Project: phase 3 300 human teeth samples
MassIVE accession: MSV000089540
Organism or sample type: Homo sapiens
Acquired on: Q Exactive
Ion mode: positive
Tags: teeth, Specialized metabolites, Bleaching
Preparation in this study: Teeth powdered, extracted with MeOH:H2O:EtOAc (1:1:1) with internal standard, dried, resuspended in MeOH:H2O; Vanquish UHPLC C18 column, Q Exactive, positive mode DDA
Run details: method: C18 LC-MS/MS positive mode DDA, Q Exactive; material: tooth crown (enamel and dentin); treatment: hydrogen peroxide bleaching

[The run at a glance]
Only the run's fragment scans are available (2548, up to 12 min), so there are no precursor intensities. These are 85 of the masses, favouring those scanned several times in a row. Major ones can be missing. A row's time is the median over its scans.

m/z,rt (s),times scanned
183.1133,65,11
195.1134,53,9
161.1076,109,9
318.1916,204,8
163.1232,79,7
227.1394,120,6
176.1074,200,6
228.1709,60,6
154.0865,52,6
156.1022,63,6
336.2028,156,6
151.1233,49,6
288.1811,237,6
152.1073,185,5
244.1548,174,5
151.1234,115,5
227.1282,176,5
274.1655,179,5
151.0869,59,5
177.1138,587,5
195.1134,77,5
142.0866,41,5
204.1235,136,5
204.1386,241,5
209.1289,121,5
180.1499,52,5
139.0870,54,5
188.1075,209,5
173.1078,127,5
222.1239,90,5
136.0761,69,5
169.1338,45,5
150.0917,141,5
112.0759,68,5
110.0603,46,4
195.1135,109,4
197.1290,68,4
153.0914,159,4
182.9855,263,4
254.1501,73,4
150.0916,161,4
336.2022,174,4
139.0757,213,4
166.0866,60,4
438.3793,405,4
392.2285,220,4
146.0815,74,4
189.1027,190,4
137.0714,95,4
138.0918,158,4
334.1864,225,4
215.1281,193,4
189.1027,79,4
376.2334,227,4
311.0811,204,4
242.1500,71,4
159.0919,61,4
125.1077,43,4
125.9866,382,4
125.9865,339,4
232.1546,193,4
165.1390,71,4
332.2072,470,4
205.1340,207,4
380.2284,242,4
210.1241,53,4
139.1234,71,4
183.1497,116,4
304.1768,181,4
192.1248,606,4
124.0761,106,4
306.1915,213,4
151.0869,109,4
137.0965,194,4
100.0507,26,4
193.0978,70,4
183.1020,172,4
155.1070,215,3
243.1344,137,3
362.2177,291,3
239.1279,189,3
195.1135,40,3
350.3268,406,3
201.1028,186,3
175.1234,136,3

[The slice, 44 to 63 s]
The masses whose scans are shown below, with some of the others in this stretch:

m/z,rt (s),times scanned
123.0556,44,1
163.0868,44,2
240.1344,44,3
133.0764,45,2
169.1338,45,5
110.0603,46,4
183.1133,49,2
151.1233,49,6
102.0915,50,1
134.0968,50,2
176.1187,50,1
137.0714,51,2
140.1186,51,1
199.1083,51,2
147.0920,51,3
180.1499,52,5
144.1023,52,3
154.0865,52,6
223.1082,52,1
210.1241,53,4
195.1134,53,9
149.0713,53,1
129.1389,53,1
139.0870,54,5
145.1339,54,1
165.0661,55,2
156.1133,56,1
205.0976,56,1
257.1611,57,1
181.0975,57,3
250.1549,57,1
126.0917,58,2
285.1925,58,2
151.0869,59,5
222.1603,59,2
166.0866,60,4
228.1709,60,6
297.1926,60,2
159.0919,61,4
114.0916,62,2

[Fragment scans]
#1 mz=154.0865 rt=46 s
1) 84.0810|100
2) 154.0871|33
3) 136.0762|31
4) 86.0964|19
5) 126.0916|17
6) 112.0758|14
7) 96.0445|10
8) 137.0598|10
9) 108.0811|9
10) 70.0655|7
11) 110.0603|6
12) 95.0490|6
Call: Ion formula C8H12NO2+; adduct and structure open.
Peaks: 70.0655: C4H8N+ (C4H4O2 lost); 84.0810: C5H10N+ (C3H2O2 lost); 95.0490: C6H7O+ (C2H5NO lost); 96.0445: C5H6NO+ (C3H6O lost); 108.0811: C7H10N+ (CH2O2 lost); 110.0603: C6H8NO+ (C2H4O lost); 112.0758: C6H10NO+ (C2H2O lost); 126.0916: C7H12NO+ (CO lost); 136.0762: C8H10NO+ (H2O lost); 137.0598: C8H9O2+ (NH3 lost); 154.0871: C8H12NO2+ (precursor)

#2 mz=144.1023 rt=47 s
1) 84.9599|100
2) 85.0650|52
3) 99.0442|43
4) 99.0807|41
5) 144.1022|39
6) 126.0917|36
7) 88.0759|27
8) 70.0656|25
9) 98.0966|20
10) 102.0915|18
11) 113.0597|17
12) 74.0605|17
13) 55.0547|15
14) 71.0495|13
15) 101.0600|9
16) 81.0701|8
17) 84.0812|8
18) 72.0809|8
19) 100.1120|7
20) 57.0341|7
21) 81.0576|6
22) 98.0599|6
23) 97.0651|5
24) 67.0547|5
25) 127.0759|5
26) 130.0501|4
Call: Ion formula C7H14NO2+; adduct and structure open.
Peaks: 55.0547: C4H7+ (C3H7NO2 lost); 57.0341: C3H5O+ (C4H9NO lost); 67.0547: C5H7+ (C2H7NO2 lost); 70.0656: C4H8N+ (C3H6O2 lost); 71.0495: C4H7O+ (C3H7NO lost); 72.0809: C4H10N+ (C3H4O2 lost); 74.0605: C3H8NO+ (C4H6O lost); 81.0701: C6H9+ (CH5NO2 lost); 84.0812: C5H10N+ (C2H4O2 lost); 85.0650: C5H9O+ (C2H5NO lost); 88.0759: C4H10NO+ (C3H4O lost); 97.0651: C6H9O+ (CH5NO lost); 98.0599: C5H8NO+ (C2H6O lost); 98.0966: C6H12N+ (CH2O2 lost); 99.0442: C5H7O2+ (C2H7N lost); 99.0807: C6H11O+ (CH3NO lost); 100.1120: C6H14N+ (CO2 lost); 101.0600: C5H9O2+ (C2H5N lost); 102.0915: C5H12NO+ (C2H2O lost); 113.0597: C6H9O2+ (CH5N lost); 126.0917: C7H12NO+ (H2O lost); 127.0759: C7H11O2+ (NH3 lost); 144.1022: C7H14NO2+ (precursor)

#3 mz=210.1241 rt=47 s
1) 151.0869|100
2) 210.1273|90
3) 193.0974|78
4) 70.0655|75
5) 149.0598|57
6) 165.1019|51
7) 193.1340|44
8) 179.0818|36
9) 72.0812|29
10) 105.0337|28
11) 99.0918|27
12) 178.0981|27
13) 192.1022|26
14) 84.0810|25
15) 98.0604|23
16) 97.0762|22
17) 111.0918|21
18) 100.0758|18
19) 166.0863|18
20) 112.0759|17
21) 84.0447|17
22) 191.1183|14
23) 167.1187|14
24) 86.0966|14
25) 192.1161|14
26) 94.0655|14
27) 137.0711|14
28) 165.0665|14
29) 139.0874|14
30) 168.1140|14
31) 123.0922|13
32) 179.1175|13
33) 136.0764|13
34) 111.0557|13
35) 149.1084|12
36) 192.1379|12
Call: Ion formula C10H16N3O2+; adduct and structure open.
Peaks: 70.0655: C4H8N+; 72.0812: C4H10N+; 84.0447: C4H6NO+; 84.0810: C5H10N+; 86.0966: C5H12N+; 94.0655: C6H8N+; 97.0762: C5H9N2+; 98.0604: C5H8NO+; 99.0918: C5H11N2+; 100.0758: C5H10NO+; 105.0337: C7H5O+; 111.0557: C5H7N2O+ (C5H9NO lost); 111.0918: C6H11N2+ (C4H5NO2 lost); 112.0759: C6H10NO+ (C4H6N2O lost); 123.0922: C7H11N2+ (C3H5NO2 lost); 136.0764: C8H10NO+ (C2H6N2O lost); 137.0711: C7H9N2O+ (C3H7NO lost); 139.0874: C7H11N2O+ (C3H5NO lost); 149.0598: C9H9O2+ (CH7N3 lost); 149.1084: C9H13N2+ (CH3NO2 lost); 151.0869: C8H11N2O+ (C2H5NO lost); 165.0665: C8H9N2O2+ (C2H7N lost); 165.1019: C9H13N2O+ (CH3NO lost); 166.0863: C9H12NO2+ (CH4N2 lost); 167.1187: C9H15N2O+ (HNCO lost); 168.1140: C8H14N3O+ (C2H2O lost); 178.0981: C9H12N3O+ (CH4O lost); 179.0818: C9H11N2O2+ (CH5N lost); 193.0974: C10H13N2O2+ (NH3 lost)

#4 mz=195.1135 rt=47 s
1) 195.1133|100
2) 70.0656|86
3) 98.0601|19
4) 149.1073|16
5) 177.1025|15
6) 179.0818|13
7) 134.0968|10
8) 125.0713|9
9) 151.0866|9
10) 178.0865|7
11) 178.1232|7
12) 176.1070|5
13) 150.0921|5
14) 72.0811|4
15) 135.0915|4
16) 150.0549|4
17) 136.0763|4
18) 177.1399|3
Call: Ion formula C10H15N2O2+; adduct and structure open.
Peaks: 70.0656: C4H8N+; 72.0811: C4H10N+; 98.0601: C5H8NO+ (C5H7NO lost); 125.0713: C6H9N2O+ (C4H6O lost); 134.0968: C9H12N+ (CH3NO2 lost); 135.0915: C8H11N2+ (C2H4O2 lost); 136.0763: C8H10NO+ (C2H5NO lost); 149.1073: C9H13N2+ (CH2O2 lost); 150.0549: C8H8NO2+ (C2H7N lost); 150.0921: C9H12NO+ (CH3NO lost); 151.0866: C8H11N2O+ (C2H4O lost); 177.1025: C10H13N2O+ (H2O lost); 178.0865: C10H12NO2+ (NH3 lost); 179.0818: C9H11N2O2+ (CH4 lost); 195.1133: C10H15N2O2+ (precursor)

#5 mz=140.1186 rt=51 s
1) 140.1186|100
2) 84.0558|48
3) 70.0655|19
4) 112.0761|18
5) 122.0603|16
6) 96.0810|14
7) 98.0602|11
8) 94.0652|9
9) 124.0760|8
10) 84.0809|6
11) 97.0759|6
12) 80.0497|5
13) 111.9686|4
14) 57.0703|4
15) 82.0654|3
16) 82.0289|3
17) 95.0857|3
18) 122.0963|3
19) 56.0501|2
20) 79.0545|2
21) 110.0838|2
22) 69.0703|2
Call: C7H14N3+; most likely C7H13N3 as [M+H]+. No structure assigned.
Peaks: 56.0501: C3H6N+ (C4H8N2 lost); 57.0703: C4H9+ (C3H5N3 lost); 69.0703: C5H9+ (C2H5N3 lost); 70.0655: C4H8N+ (C3H6N2 lost); 79.0545: C6H7+ (CH7N3 lost); 80.0497: C5H6N+ (C2H8N2 lost); 82.0654: C5H8N+ (C2H6N2 lost); 84.0558: C3H6N3+ (C4H8 lost); 84.0809: C5H10N+ (C2H4N2 lost); 94.0652: C6H8N+ (CH6N2 lost); 96.0810: C6H10N+ (CH4N2 lost); 97.0759: C5H9N2+ (C2H5N lost); 140.1186: C7H14N3+ (precursor)

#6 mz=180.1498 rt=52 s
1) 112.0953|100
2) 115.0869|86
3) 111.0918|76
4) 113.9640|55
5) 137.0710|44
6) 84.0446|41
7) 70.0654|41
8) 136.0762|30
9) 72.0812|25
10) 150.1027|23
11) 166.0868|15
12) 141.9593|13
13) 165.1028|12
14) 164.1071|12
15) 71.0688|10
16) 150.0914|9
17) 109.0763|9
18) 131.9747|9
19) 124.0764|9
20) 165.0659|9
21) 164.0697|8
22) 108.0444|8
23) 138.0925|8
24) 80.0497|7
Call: Ion formula C10H18N3+; adduct and structure open. A better scan would help confirm this. Much of the strong signal is not assigned to this ion.

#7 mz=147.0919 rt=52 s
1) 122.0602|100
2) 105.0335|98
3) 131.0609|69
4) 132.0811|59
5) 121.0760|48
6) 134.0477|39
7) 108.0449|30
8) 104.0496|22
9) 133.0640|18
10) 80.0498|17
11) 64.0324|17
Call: Best ion formula, uncertain: C9H11N2+. Much of the strong signal is not assigned to this ion.

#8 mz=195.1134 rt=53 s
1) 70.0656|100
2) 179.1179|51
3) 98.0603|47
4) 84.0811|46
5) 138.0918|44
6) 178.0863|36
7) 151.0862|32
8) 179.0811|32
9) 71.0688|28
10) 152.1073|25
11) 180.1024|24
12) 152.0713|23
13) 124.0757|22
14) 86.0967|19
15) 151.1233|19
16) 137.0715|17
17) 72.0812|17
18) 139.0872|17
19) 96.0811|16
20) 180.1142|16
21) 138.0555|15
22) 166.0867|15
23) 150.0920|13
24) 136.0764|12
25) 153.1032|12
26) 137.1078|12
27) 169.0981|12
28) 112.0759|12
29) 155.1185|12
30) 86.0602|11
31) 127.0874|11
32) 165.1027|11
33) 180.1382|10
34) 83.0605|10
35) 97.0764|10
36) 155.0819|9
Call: Best ion formula, uncertain: C10H15N2O2+.
Candidates for C10H14N2O2 [M+H]+, with the chance of each: 0.27 O=C1C2CCCN2C(=O)C2CCCN12; 0.73 not listed
Peaks: 70.0656: C4H8N+; 72.0812: C4H10N+; 83.0605: C4H7N2+; 84.0811: C5H10N+; 86.0602: C4H8NO+; 86.0967: C5H12N+; 96.0811: C6H10N+ (C4H5NO2 lost); 97.0764: C5H9N2+ (C5H6O2 lost); 98.0603: C5H8NO+ (C5H7NO lost); 112.0759: C6H10NO+ (C4H5NO lost); 124.0757: C7H10NO+ (C3H5NO lost); 127.0874: C6H11N2O+ (C4H4O lost); 136.0764: C8H10NO+ (C2H5NO lost); 137.0715: C7H9N2O+ (C3H6O lost); 137.1078: C8H13N2+ (C2H2O2 lost); 138.0555: C7H8NO2+ (C3H7N lost); 138.0918: C8H12NO+ (C2H3NO lost); 139.0872: C7H11N2O+ (C3H4O lost); 150.0920: C9H12NO+ (CH3NO lost); 151.0862: C8H11N2O+ (C2H4O lost); 151.1233: C9H15N2+ (CO2 lost); 152.0713: C8H10NO2+ (C2H5N lost); 152.1073: C9H14NO+ (HNCO lost); 153.1032: C8H13N2O+ (C2H2O lost); 155.0819: C7H11N2O2+ (C3H4 lost); 165.1027: C9H13N2O+ (CH2O lost); 166.0867: C9H12NO2+ (CH3N lost); 169.0981: C8H13N2O2+ (C2H2 lost); 178.0863: C10H12NO2+ (NH3 lost); 179.0811: C9H11N2O2+ (CH4 lost)

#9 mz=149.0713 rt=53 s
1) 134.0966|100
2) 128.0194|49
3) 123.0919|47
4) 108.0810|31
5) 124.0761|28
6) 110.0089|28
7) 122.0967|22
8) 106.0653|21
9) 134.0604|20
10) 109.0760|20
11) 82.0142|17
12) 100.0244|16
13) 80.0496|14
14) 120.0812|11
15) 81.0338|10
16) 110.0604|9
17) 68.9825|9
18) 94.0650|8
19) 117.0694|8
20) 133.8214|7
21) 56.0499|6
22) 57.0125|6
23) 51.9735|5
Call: Ion formula C8H9N2O+; adduct and structure open. May be an in-source fragment. Much of the strong signal is not assigned to this ion.

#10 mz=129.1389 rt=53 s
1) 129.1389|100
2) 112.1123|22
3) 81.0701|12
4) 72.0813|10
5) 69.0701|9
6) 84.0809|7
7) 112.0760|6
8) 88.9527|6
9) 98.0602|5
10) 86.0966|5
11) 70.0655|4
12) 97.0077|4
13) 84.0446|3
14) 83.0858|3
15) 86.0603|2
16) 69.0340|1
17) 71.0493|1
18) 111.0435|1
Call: C7H17N2+; most likely C7H16N2 as [M+H]+. No structure assigned.
Peaks: 69.0701: C5H9+ (C2H8N2 lost); 70.0655: C4H8N+ (C3H9N lost); 72.0813: C4H10N+ (C3H7N lost); 83.0858: C6H11+ (CH6N2 lost); 84.0809: C5H10N+ (C2H7N lost); 86.0966: C5H12N+ (C2H5N lost); 112.1123: C7H14N+ (NH3 lost); 129.1389: C7H17N2+ (precursor)

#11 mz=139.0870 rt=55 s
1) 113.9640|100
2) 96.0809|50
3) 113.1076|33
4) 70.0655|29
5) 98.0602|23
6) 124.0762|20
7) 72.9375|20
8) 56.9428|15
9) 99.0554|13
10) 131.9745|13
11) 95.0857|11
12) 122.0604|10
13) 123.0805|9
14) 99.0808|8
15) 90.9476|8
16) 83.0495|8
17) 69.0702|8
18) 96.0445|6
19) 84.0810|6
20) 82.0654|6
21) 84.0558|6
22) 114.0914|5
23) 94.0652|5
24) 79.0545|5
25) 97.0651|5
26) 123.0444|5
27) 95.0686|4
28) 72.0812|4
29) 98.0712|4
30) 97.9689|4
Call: Best ion formula, uncertain: C7H11N2O+. Much of the strong signal is not assigned to this ion.

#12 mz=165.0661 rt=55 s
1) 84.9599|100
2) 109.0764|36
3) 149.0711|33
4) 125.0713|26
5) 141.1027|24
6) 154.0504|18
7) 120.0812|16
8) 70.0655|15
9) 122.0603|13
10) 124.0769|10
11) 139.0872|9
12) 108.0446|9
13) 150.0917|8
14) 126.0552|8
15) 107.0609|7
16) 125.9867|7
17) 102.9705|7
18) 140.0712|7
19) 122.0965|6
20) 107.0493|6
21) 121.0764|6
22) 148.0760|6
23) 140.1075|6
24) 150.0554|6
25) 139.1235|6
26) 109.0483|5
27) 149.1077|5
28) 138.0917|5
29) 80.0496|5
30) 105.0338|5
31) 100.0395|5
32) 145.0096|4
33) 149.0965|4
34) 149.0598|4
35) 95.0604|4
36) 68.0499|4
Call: Ion formula C8H9N2O2+; adduct and structure open. A better scan would help confirm this. Much of the strong signal is not assigned to this ion.

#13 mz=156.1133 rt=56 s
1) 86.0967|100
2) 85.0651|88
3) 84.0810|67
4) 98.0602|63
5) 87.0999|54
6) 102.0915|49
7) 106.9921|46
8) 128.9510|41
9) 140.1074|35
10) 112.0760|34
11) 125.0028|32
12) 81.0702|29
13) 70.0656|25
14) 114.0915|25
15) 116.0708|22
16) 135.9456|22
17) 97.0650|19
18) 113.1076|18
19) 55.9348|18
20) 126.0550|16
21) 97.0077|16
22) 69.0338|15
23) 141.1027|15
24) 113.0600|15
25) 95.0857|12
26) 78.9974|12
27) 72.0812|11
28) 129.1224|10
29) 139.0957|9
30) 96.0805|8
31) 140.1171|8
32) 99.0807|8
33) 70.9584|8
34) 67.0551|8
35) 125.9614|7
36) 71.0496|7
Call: C7H14N3O+; most likely C7H13N3O as [M+H]+. No structure assigned. A better scan would help confirm this.
Peaks: 67.0551: C5H7+ (C2H7N3O lost); 69.0338: C4H5O+ (C3H9N3 lost); 70.0656: C4H8N+ (C3H6N2O lost); 71.0496: C4H7O+ (C3H7N3 lost); 72.0812: C4H10N+ (C3H4N2O lost); 81.0702: C6H9+ (CH5N3O lost); 84.0810: C5H10N+ (C2H4N2O lost); 85.0651: C5H9O+ (C2H5N3 lost); 86.0967: C5H12N+ (C2H2N2O lost); 96.0805: C6H10N+ (CH4N2O lost); 97.0650: C6H9O+ (CH5N3 lost); 98.0602: C5H8NO+ (C2H6N2 lost); 99.0807: C6H11O+ (CH3N3 lost); 102.0915: C5H12NO+ (C2H2N2 lost); 112.0760: C6H10NO+ (CH4N2 lost); 113.1076: C6H13N2+ (HNCO lost); 114.0915: C6H12NO+ (CH2N2 lost)

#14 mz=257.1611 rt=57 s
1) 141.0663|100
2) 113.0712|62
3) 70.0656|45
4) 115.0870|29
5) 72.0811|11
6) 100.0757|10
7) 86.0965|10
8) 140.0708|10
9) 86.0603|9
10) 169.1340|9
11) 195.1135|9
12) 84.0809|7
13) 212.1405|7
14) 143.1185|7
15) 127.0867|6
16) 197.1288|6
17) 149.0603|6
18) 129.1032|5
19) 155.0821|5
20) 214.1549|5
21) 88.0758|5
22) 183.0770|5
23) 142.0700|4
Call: C11H21N4O3+; most likely C11H20N4O3 as [M+H]+. No structure assigned.
Peaks: 70.0656: C4H8N+; 72.0811: C4H10N+; 84.0809: C5H10N+; 86.0603: C4H8NO+; 86.0965: C5H12N+; 88.0758: C4H10NO+; 100.0757: C5H10NO+; 113.0712: C5H9N2O+; 115.0870: C5H11N2O+; 127.0867: C6H11N2O+; 129.1032: C6H13N2O+; 140.0708: C7H10NO2+; 141.0663: C6H9N2O2+; 143.1185: C7H15N2O+; 149.0603: C9H9O2+; 155.0821: C7H11N2O2+; 169.1340: C9H17N2O+ (C2H4N2O2 lost); 183.0770: C8H11N2O3+ (C3H10N2 lost); 195.1135: C10H15N2O2+ (CH6N2O lost); 197.1288: C10H17N2O2+ (CH4N2O lost); 212.1405: C10H18N3O2+ (CH3NO lost); 214.1549: C10H20N3O2+ (HNCO lost)

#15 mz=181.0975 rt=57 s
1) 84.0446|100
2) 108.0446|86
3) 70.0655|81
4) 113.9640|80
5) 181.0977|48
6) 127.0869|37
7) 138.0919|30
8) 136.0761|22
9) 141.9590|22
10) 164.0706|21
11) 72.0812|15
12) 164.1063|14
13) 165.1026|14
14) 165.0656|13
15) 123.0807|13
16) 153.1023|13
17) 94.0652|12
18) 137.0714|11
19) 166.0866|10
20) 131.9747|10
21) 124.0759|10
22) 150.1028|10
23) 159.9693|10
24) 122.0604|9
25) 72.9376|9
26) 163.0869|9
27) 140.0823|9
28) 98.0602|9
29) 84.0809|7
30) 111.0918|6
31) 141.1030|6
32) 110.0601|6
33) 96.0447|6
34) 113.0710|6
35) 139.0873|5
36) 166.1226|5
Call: Ion formula C9H13N2O2+; adduct and structure open. A better scan would help confirm this.
Peaks: 70.0655: C4H8N+; 72.0812: C4H10N+; 84.0446: C4H6NO+ (C5H7NO lost); 84.0809: C5H10N+ (C4H3NO2 lost); 94.0652: C6H8N+ (C3H5NO2 lost); 96.0447: C5H6NO+ (C4H7NO lost); 98.0602: C5H8NO+ (C4H5NO lost); 108.0446: C6H6NO+ (C3H7NO lost); 110.0601: C6H8NO+ (C3H5NO lost); 111.0918: C6H11N2+ (C3H2O2 lost); 113.0710: C5H9N2O+ (C4H4O lost); 122.0604: C7H8NO+ (C2H5NO lost); 123.0807: C8H11O+ (CH2N2O lost); 124.0759: C7H10NO+ (C2H3NO lost); 127.0869: C6H11N2O+ (C3H2O lost); 136.0761: C8H10NO+ (CH3NO lost); 137.0714: C7H9N2O+ (C2H4O lost); 138.0919: C8H12NO+ (HNCO lost); 139.0873: C7H11N2O+ (C2H2O lost); 153.1023: C8H13N2O+ (CO lost); 163.0869: C9H11N2O+ (H2O lost); 164.0706: C9H10NO2+ (NH3 lost); 165.0656: C8H9N2O2+ (CH4 lost); 181.0977: C9H13N2O2+ (precursor)

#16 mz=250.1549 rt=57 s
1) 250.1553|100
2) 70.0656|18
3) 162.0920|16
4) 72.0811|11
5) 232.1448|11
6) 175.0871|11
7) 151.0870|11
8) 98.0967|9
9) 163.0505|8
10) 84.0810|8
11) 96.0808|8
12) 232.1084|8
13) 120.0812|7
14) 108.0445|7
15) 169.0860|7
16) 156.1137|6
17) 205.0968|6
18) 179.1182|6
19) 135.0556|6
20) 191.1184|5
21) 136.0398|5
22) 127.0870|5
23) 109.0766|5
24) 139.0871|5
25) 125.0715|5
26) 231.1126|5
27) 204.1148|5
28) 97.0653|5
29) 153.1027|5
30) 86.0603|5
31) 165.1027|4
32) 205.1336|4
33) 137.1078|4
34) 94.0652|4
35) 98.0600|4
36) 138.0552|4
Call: Best ion formula, uncertain: C13H20N3O2+. Another ion of the same compound would help confirm this.
Peaks: 70.0656: C4H8N+; 72.0811: C4H10N+; 84.0810: C5H10N+; 86.0603: C4H8NO+; 94.0652: C6H8N+; 96.0808: C6H10N+; 97.0653: C6H9O+; 98.0600: C5H8NO+; 98.0967: C6H12N+; 108.0445: C6H6NO+; 109.0766: C6H9N2+; 120.0812: C8H10N+; 125.0715: C6H9N2O+; 127.0870: C6H11N2O+; 135.0556: C7H7N2O+; 136.0398: C7H6NO2+; 137.1078: C8H13N2+; 138.0552: C7H8NO2+; 139.0871: C7H11N2O+; 151.0870: C8H11N2O+ (C5H9NO lost); 153.1027: C8H13N2O+ (C5H7NO lost); 156.1137: C7H14N3O+ (C6H6O lost); 162.0920: C10H12NO+ (C3H8N2O lost); 163.0505: C8H7N2O2+ (C5H13N lost); 165.1027: C9H13N2O+ (C4H7NO lost); 169.0860: C7H11N3O2+•; 175.0871: C10H11N2O+ (C3H9NO lost); 179.1182: C10H15N2O+ (C3H5NO lost); 191.1184: C11H15N2O+ (C2H5NO lost); 205.0968: C11H13N2O2+ (C2H7N lost); 205.1336: C12H17N2O+ (CH3NO lost); 232.1448: C13H18N3O+ (H2O lost); 250.1553: C13H20N3O2+ (precursor)

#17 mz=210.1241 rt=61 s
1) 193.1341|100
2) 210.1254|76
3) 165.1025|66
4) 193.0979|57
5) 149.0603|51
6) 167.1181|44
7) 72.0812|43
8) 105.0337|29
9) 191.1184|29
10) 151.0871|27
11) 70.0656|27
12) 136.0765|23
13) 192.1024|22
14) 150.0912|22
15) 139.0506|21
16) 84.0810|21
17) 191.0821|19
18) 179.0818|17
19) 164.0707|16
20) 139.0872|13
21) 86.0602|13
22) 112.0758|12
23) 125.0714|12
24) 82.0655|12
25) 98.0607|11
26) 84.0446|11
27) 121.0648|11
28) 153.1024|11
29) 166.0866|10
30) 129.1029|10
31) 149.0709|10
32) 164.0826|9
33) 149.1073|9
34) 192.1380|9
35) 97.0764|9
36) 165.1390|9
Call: Ion formula C10H16N3O2+; adduct and structure open.
Peaks: 70.0656: C4H8N+; 72.0812: C4H10N+; 82.0655: C5H8N+; 84.0446: C4H6NO+; 84.0810: C5H10N+; 86.0602: C4H8NO+; 97.0764: C5H9N2+; 98.0607: C5H8NO+; 105.0337: C7H5O+; 112.0758: C6H10NO+ (C4H6N2O lost); 121.0648: C8H9O+ (C2H7N3O lost); 125.0714: C6H9N2O+ (C4H7NO lost); 129.1029: C6H13N2O+ (C4H3NO lost); 136.0765: C8H10NO+ (C2H6N2O lost); 139.0506: C6H7N2O2+ (C4H9N lost); 139.0872: C7H11N2O+ (C3H5NO lost); 149.0603: C9H9O2+ (CH7N3 lost); 149.0709: C8H9N2O+ (C2H7NO lost); 149.1073: C9H13N2+ (CH3NO2 lost); 150.0912: C9H12NO+ (CH4N2O lost); 151.0871: C8H11N2O+ (C2H5NO lost); 153.1024: C8H13N2O+ (C2H3NO lost); 164.0707: C9H10NO2+ (CH6N2 lost); 164.0826: C8H10N3O+ (C2H6O lost); 165.1025: C9H13N2O+ (CH3NO lost); 166.0866: C9H12NO2+ (CH4N2 lost); 167.1181: C9H15N2O+ (HNCO lost); 179.0818: C9H11N2O2+ (CH5N lost); 193.0979: C10H13N2O2+ (NH3 lost); 210.1254: C10H16N3O2+ (precursor)

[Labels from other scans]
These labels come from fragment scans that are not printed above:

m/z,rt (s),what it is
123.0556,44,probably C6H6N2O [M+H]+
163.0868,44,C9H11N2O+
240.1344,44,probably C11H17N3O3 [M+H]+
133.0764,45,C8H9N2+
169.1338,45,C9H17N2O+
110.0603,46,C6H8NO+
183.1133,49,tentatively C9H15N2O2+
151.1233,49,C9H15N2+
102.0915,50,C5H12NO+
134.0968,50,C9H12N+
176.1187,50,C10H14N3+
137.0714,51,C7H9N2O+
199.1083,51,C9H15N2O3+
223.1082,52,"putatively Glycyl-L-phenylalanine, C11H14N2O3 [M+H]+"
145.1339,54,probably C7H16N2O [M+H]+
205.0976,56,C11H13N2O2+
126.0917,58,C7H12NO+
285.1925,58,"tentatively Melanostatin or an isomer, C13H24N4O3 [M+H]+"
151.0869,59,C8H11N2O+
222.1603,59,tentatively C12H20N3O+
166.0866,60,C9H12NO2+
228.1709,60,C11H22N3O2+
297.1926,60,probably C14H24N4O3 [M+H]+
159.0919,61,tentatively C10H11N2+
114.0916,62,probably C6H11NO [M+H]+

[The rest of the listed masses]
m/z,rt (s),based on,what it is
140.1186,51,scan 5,probably C7H13N3 [M+H]+
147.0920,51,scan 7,tentatively C9H11N2+ (the spectrum may be mixed)
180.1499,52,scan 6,probably C10H18N3+ (the spectrum may be mixed)
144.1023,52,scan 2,C7H14NO2+
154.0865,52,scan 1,C8H12NO2+
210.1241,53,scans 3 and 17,C10H16N3O2+
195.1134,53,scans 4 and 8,C10H15N2O2+
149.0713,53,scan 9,probably C8H9N2O+ (the spectrum may be mixed)
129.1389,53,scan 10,probably C7H16N2 [M+H]+
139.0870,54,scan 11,tentatively C7H11N2O+ (the spectrum may be mixed)
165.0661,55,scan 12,probably C8H9N2O2+ (the spectrum may be mixed)
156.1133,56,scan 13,probably C7H13N3O [M+H]+
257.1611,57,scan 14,probably C11H20N4O3 [M+H]+
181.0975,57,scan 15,probably C9H13N2O2+
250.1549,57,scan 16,tentatively C13H20N3O2+